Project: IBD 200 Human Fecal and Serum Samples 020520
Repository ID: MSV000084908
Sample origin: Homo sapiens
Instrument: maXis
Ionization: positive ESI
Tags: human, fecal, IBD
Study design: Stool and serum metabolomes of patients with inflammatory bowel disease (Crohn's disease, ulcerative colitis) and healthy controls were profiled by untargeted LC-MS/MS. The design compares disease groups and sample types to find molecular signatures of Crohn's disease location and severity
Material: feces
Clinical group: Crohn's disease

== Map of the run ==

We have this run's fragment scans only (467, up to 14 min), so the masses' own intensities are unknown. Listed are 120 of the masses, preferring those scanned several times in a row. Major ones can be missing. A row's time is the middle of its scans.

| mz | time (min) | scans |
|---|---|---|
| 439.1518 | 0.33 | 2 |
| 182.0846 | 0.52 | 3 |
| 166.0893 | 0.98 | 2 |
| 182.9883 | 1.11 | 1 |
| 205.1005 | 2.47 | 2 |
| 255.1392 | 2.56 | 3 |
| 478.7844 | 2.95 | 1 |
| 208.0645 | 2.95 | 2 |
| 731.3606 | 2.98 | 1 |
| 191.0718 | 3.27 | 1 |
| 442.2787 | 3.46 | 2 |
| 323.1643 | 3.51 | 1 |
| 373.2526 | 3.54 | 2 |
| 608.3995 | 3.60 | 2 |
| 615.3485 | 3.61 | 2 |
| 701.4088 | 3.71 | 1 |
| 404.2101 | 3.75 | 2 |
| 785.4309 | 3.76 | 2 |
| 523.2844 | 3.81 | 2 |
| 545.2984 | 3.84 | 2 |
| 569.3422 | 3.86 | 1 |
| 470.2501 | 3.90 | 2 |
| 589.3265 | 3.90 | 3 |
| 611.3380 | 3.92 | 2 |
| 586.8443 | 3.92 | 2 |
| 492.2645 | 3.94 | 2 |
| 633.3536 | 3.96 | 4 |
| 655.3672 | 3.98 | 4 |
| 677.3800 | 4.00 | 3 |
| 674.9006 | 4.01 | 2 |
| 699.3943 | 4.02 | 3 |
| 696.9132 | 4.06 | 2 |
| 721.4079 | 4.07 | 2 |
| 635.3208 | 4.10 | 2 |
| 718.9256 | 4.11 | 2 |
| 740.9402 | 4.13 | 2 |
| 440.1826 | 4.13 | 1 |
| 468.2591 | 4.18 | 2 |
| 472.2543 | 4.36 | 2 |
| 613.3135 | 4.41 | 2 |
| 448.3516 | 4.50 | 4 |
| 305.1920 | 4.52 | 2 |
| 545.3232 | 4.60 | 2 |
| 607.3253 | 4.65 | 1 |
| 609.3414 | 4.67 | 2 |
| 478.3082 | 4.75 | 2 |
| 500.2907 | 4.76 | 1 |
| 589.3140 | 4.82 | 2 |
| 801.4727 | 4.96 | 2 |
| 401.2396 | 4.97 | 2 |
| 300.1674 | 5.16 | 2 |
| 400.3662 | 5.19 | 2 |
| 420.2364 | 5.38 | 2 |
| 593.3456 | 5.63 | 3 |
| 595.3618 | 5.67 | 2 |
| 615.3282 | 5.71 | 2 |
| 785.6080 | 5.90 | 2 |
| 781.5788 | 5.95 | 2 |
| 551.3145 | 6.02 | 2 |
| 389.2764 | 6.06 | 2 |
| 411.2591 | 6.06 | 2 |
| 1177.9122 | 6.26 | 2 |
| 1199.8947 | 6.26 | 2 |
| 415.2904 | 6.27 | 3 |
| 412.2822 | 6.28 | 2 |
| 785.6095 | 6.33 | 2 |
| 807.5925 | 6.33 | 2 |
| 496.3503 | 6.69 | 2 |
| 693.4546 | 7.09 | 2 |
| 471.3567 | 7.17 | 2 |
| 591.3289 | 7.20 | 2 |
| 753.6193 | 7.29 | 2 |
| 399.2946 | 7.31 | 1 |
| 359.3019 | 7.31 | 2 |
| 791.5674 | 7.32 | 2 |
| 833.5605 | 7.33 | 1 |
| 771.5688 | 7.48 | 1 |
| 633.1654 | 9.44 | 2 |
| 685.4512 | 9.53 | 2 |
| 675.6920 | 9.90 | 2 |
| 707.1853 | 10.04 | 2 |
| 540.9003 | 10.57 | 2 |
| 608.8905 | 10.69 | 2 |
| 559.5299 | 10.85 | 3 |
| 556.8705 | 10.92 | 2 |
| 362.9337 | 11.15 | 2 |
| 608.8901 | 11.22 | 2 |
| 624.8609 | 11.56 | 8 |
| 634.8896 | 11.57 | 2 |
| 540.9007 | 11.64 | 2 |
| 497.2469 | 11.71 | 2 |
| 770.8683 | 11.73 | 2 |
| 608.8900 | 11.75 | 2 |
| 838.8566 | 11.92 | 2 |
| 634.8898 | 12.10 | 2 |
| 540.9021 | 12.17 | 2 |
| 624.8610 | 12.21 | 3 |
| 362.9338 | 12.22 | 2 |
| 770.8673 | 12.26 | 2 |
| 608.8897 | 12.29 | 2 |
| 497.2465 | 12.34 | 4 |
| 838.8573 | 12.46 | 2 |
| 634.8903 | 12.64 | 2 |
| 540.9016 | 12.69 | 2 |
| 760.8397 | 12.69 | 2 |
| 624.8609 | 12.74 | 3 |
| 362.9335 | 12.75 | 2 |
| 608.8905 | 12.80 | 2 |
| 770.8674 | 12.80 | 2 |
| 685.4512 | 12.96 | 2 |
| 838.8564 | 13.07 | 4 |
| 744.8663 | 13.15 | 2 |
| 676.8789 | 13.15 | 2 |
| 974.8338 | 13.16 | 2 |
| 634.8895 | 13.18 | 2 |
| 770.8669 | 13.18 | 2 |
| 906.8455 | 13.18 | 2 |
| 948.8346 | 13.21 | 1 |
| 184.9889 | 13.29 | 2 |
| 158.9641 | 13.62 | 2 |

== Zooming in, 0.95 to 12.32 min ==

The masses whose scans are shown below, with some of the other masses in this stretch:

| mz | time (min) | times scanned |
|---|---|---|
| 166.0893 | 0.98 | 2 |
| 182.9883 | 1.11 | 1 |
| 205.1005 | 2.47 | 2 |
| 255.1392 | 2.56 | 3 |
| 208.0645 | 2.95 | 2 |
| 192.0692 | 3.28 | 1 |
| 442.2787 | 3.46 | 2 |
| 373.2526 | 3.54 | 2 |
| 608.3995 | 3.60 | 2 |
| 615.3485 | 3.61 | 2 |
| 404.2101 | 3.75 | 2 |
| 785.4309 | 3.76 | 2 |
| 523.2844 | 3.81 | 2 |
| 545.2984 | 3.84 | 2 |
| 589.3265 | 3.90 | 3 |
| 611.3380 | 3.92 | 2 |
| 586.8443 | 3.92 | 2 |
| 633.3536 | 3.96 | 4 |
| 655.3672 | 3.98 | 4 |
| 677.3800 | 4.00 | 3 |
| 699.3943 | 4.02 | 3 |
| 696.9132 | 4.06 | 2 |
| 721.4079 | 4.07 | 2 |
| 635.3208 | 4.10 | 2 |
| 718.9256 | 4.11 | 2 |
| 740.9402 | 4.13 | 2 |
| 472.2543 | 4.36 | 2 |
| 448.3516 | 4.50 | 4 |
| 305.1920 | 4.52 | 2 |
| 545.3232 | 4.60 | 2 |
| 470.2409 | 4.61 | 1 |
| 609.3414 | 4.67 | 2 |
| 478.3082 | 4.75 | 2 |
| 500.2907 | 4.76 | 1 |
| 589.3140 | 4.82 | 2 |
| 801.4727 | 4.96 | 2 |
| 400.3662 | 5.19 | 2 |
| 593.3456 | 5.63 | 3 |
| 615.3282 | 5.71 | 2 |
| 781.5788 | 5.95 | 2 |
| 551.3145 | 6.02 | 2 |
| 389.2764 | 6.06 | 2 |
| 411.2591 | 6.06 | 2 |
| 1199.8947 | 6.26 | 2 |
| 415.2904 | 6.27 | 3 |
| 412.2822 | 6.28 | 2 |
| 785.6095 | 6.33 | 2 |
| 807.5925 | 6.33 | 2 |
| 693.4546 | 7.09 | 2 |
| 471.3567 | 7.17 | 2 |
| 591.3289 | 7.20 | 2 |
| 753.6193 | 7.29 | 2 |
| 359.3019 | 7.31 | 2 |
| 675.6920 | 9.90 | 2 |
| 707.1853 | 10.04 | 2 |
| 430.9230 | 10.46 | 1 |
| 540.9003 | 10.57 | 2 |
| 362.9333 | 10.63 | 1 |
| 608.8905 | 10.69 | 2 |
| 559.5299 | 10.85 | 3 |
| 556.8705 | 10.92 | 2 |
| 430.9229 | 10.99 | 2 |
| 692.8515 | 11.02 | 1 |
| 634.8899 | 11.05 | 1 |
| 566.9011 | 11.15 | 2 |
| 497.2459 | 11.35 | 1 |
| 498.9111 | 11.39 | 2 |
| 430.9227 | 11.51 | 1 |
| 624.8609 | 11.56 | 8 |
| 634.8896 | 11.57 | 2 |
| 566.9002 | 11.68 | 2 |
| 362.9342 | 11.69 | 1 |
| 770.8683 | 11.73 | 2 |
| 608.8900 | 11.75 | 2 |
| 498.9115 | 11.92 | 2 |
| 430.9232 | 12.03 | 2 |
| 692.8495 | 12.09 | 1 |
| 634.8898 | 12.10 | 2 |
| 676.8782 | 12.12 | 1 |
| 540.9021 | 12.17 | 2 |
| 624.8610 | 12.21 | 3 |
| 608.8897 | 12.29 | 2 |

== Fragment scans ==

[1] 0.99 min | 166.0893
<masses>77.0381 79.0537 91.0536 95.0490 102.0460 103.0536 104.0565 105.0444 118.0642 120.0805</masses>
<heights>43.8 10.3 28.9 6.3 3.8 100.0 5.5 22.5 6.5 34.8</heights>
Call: Assigned ions: 103.0536 C8H7+, 77.0381 C6H5+. Tentatively Phenylalanine, NC(Cc1ccccc1)C(=O)O or a related isomer (C9H11NO2, [M+H]+).
Structure candidates for C9H11NO2 [M+H]+, most likely first:
  Phenylalanine, NC(Cc1ccccc1)C(=O)O, p=0.34
  not listed, p=0.66

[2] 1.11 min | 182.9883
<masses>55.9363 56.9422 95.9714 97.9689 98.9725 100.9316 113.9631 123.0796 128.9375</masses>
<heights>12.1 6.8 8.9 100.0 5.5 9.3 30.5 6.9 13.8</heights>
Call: Likely inorganic or metal-containing ion.

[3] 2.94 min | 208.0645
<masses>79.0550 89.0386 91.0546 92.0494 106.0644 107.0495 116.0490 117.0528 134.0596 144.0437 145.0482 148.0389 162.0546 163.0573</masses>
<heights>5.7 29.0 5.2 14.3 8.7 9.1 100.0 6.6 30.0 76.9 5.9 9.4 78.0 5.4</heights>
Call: C7H14NO4S+; most likely C7H13NO4S as [M+H]+. No structure assigned.

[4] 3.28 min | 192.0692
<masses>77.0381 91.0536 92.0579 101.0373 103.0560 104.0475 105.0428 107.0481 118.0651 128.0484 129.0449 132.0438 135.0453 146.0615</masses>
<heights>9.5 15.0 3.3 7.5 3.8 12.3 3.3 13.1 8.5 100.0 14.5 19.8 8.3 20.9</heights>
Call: Likely calcium adduct ion: CaC7H12N4+.

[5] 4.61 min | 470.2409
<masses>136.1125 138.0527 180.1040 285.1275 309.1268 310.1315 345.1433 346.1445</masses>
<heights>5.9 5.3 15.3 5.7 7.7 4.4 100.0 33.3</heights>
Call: Tentative composition C20H40NO9S+. Another ion of the same compound would help confirm this.

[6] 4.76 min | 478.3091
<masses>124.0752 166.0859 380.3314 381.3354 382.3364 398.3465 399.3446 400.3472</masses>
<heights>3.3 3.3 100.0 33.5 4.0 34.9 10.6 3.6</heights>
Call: Losses from the precursor: H3PO4 to 380.3314. Tentative composition C27H45NO4P+. A better scan would help confirm this.

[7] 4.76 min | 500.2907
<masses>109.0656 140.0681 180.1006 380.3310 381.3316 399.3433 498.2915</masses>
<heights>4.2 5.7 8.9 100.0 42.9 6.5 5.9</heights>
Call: Tentative composition C27H44NNaO4P+. Another ion of the same compound would help confirm this.

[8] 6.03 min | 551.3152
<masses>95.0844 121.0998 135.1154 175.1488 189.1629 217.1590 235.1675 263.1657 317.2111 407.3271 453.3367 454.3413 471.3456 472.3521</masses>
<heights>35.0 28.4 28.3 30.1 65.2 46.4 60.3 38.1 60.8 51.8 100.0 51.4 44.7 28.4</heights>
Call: Losses from the precursor: HPO3 to 471.3456, H3PO4 to 453.3367. C30H48O7P+; most likely C30H47O7P as [M+H]+. No structure assigned.
Structure candidates for C30H47O7P [M+H]+, most likely first:
  CC1(C(=O)O)CCC2(C)CCC3(C)C(=CC(=O)C4C5(C)CCC(OP(=O)(O)O)C(C)(C)C5CCC43C)C2C1, p=0.44
  not listed, p=0.56

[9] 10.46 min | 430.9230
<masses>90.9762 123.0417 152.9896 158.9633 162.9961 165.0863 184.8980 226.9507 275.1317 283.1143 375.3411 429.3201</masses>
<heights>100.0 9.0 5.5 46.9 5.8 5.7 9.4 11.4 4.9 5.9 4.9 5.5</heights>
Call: Likely inorganic or metal-containing ion. A better scan would help confirm this.

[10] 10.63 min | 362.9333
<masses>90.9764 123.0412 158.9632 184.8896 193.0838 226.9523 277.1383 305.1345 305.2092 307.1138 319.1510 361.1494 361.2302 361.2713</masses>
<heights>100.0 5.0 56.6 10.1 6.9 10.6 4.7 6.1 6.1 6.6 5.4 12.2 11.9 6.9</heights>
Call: Likely inorganic or metal-containing ion. A better scan would help confirm this.

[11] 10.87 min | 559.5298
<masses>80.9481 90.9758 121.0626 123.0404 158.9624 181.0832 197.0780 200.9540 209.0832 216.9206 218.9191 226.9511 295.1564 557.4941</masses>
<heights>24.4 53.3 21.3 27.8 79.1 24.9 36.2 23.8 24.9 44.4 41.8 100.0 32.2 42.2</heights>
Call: Likely inorganic or metal-containing ion. A better scan would help confirm this.

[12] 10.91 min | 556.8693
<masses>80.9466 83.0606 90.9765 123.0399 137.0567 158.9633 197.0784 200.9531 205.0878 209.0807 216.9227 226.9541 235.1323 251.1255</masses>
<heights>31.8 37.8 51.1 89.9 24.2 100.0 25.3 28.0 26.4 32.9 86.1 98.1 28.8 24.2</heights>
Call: Likely inorganic or metal-containing ion. A better scan would help confirm this.

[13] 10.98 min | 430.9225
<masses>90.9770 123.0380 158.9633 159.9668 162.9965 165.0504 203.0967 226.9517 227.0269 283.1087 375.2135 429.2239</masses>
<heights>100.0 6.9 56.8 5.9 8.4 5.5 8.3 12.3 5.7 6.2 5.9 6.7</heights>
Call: Likely inorganic or metal-containing ion.

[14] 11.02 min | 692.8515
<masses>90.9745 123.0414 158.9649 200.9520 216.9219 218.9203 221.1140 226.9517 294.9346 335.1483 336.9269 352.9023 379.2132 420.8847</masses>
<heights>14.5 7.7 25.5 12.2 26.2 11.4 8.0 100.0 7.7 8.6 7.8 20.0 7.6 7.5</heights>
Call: Likely inorganic or metal-containing ion.

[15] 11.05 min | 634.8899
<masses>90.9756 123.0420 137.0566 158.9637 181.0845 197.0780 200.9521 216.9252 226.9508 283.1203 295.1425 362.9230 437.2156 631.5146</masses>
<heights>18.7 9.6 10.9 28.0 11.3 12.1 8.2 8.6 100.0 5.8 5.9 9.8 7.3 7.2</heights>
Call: Likely inorganic or metal-containing ion.

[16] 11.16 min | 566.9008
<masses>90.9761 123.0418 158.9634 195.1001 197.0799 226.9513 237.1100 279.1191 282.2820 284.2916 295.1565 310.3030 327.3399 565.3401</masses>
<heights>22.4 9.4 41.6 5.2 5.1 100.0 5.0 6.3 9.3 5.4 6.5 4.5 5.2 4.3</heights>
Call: Likely inorganic or metal-containing ion.

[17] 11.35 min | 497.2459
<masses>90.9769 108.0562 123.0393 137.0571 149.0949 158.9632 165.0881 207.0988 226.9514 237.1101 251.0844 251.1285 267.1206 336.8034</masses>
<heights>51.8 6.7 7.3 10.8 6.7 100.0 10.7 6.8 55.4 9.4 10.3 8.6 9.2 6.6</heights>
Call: Likely magnesium adduct ion: MgC18H39N3O11+.

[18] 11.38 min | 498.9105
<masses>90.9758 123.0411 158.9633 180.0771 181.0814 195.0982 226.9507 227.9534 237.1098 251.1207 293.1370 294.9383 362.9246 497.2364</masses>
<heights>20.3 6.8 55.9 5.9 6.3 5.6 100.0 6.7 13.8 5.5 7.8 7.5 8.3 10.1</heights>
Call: Likely inorganic or metal-containing ion. A better scan would help confirm this.

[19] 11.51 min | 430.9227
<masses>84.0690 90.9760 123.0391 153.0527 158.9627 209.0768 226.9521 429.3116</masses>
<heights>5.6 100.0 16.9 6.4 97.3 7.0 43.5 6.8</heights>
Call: Likely inorganic or metal-containing ion.

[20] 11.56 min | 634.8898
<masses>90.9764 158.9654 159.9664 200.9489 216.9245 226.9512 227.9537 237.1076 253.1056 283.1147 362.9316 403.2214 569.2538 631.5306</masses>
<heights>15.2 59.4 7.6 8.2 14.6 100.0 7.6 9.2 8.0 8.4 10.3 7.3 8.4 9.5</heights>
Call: Likely inorganic or metal-containing ion. A better scan would help confirm this.

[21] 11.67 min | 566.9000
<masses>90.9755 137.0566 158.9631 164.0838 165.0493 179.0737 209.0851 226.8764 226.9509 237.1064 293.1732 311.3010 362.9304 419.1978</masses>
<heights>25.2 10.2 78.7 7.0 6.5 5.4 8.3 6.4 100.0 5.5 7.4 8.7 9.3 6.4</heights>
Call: Likely inorganic or metal-containing ion.

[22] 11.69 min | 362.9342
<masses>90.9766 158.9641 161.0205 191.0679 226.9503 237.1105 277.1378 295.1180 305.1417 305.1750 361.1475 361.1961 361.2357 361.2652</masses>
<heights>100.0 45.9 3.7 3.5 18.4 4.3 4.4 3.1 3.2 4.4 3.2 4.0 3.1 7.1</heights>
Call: Likely inorganic or metal-containing ion.

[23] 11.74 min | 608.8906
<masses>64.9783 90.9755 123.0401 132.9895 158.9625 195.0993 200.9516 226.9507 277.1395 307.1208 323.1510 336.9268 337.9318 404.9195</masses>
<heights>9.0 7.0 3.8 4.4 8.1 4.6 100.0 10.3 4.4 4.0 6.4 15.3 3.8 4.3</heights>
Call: Likely inorganic or metal-containing ion.

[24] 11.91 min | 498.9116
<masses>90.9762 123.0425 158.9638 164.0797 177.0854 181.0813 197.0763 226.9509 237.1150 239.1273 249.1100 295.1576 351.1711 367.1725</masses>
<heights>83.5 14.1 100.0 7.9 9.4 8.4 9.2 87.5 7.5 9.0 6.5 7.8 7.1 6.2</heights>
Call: Likely inorganic or metal-containing ion.

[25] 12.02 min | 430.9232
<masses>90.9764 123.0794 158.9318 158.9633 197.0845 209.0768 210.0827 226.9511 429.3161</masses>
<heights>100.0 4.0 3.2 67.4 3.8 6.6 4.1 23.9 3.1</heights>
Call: Likely inorganic or metal-containing ion.

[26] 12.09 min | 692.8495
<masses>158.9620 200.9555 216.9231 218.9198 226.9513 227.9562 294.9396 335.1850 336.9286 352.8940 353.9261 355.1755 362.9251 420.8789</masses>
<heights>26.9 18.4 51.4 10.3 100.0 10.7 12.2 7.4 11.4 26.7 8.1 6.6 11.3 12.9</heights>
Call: Likely inorganic or metal-containing ion.

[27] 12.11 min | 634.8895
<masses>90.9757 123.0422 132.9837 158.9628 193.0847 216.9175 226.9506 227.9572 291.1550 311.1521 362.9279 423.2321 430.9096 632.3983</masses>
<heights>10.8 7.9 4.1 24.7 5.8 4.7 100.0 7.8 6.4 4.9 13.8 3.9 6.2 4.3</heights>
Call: Likely inorganic or metal-containing ion.

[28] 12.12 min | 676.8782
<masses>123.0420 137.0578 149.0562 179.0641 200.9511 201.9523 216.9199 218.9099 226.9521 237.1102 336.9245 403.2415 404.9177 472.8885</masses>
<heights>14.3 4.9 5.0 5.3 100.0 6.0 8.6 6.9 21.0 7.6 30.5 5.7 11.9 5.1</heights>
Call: Likely inorganic or metal-containing ion.

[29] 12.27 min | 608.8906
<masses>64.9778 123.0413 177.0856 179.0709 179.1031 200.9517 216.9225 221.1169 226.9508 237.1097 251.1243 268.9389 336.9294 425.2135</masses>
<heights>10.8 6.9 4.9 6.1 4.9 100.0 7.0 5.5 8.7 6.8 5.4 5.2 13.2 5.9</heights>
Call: Likely inorganic or metal-containing ion. A better scan would help confirm this.

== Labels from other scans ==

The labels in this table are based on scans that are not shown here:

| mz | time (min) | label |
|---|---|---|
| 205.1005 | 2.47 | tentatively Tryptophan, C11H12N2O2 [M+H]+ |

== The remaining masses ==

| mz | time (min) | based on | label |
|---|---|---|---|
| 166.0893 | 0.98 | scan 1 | tentatively Phenylalanine or an isomer, C9H11NO2 [M+H]+ |
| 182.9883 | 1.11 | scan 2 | probably an inorganic or metal-containing ion |
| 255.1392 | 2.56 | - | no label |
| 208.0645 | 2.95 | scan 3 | probably C7H13NO4S [M+H]+ |
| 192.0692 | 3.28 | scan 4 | probably a calcium adduct ion |
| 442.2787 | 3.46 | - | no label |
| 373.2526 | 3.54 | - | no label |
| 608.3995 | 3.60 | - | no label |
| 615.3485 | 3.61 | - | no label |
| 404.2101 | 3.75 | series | probably a PEG-type polymer or detergent, in a series 44.026 Da apart in neutral mass |
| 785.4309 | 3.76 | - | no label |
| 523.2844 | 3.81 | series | probably a PEG-type polymer or detergent, in a series 44.026 Da apart in neutral mass |
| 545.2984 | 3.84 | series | probably a PEG-type polymer or detergent, in a series 44.026 Da apart in neutral mass |
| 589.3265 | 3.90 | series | probably a PEG-type polymer or detergent, in a series 44.026 Da apart in neutral mass |
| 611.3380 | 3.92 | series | probably a PEG-type polymer or detergent, in a series 44.026 Da apart in neutral mass |
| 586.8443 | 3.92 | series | probably a PEG-type polymer or detergent, in a series 44.026 Da apart in neutral mass |
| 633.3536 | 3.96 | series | probably a PEG-type polymer or detergent, in a series 44.026 Da apart in neutral mass |
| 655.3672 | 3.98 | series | probably a PEG-type polymer or detergent, in a series 44.026 Da apart in neutral mass |
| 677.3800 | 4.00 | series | probably a PEG-type polymer or detergent, in a series 44.026 Da apart in neutral mass |
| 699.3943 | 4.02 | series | probably a PEG-type polymer or detergent, in a series 44.026 Da apart in neutral mass |
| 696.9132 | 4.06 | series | probably a PEG-type polymer or detergent, in a series 44.026 Da apart in neutral mass |
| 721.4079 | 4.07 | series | probably a PEG-type polymer or detergent, in a series 44.026 Da apart in neutral mass |
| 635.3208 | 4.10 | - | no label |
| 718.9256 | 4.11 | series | probably a PEG-type polymer or detergent, in a series 44.026 Da apart in neutral mass |
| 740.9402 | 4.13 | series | probably a PEG-type polymer or detergent, in a series 44.026 Da apart in neutral mass |
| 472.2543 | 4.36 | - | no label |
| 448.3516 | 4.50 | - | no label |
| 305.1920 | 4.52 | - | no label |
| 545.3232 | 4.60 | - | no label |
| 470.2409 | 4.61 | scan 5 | tentatively C20H40NO9S+ |
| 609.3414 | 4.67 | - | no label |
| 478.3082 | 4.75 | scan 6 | tentatively C27H45NO4P+ |
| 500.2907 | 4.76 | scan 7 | tentatively C27H44NNaO4P+ |
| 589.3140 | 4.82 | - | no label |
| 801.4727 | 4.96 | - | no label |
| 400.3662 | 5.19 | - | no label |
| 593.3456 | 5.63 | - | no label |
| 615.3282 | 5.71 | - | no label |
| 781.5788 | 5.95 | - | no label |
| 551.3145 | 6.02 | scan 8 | probably C30H47O7P [M+H]+ |
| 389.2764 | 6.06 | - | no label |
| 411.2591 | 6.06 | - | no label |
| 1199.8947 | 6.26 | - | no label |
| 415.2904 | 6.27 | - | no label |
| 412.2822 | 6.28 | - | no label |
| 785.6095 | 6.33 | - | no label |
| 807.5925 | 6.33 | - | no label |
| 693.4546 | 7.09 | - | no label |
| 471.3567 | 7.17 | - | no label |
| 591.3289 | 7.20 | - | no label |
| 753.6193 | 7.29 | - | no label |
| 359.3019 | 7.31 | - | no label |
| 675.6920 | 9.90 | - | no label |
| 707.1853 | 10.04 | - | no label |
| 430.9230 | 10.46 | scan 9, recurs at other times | probably an inorganic or metal-containing ion (perhaps background, or a peak's tail) |
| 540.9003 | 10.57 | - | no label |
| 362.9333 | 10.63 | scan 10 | probably an inorganic or metal-containing ion |
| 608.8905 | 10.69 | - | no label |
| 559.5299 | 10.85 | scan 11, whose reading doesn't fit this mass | no label |
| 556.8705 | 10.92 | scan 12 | probably an inorganic or metal-containing ion |
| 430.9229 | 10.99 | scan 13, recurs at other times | probably an inorganic or metal-containing ion (perhaps background, or a peak's tail) |
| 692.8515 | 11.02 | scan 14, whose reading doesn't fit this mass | no label |
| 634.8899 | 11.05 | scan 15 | probably an inorganic or metal-containing ion |
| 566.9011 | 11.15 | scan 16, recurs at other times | probably an inorganic or metal-containing ion (perhaps background, or a peak's tail) |
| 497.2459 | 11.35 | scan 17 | probably a magnesium adduct ion |
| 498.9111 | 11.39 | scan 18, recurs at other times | probably an inorganic or metal-containing ion (perhaps background, or a peak's tail) |
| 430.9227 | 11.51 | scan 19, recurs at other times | probably an inorganic or metal-containing ion (perhaps background, or a peak's tail) |
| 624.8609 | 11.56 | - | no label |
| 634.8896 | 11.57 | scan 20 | probably an inorganic or metal-containing ion |
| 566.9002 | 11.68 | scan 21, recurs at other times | probably an inorganic or metal-containing ion (perhaps background, or a peak's tail) |
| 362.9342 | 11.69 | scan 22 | probably an inorganic or metal-containing ion |
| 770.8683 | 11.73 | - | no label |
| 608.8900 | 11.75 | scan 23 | probably an inorganic or metal-containing ion |
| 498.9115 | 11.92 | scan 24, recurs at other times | probably an inorganic or metal-containing ion (perhaps background, or a peak's tail) |
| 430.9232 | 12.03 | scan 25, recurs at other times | probably an inorganic or metal-containing ion (perhaps background, or a peak's tail) |
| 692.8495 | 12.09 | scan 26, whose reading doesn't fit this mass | no label |
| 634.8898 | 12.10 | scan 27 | probably an inorganic or metal-containing ion |
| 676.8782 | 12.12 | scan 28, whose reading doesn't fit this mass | no label |
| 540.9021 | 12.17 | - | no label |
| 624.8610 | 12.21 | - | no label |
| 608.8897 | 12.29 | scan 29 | probably an inorganic or metal-containing ion |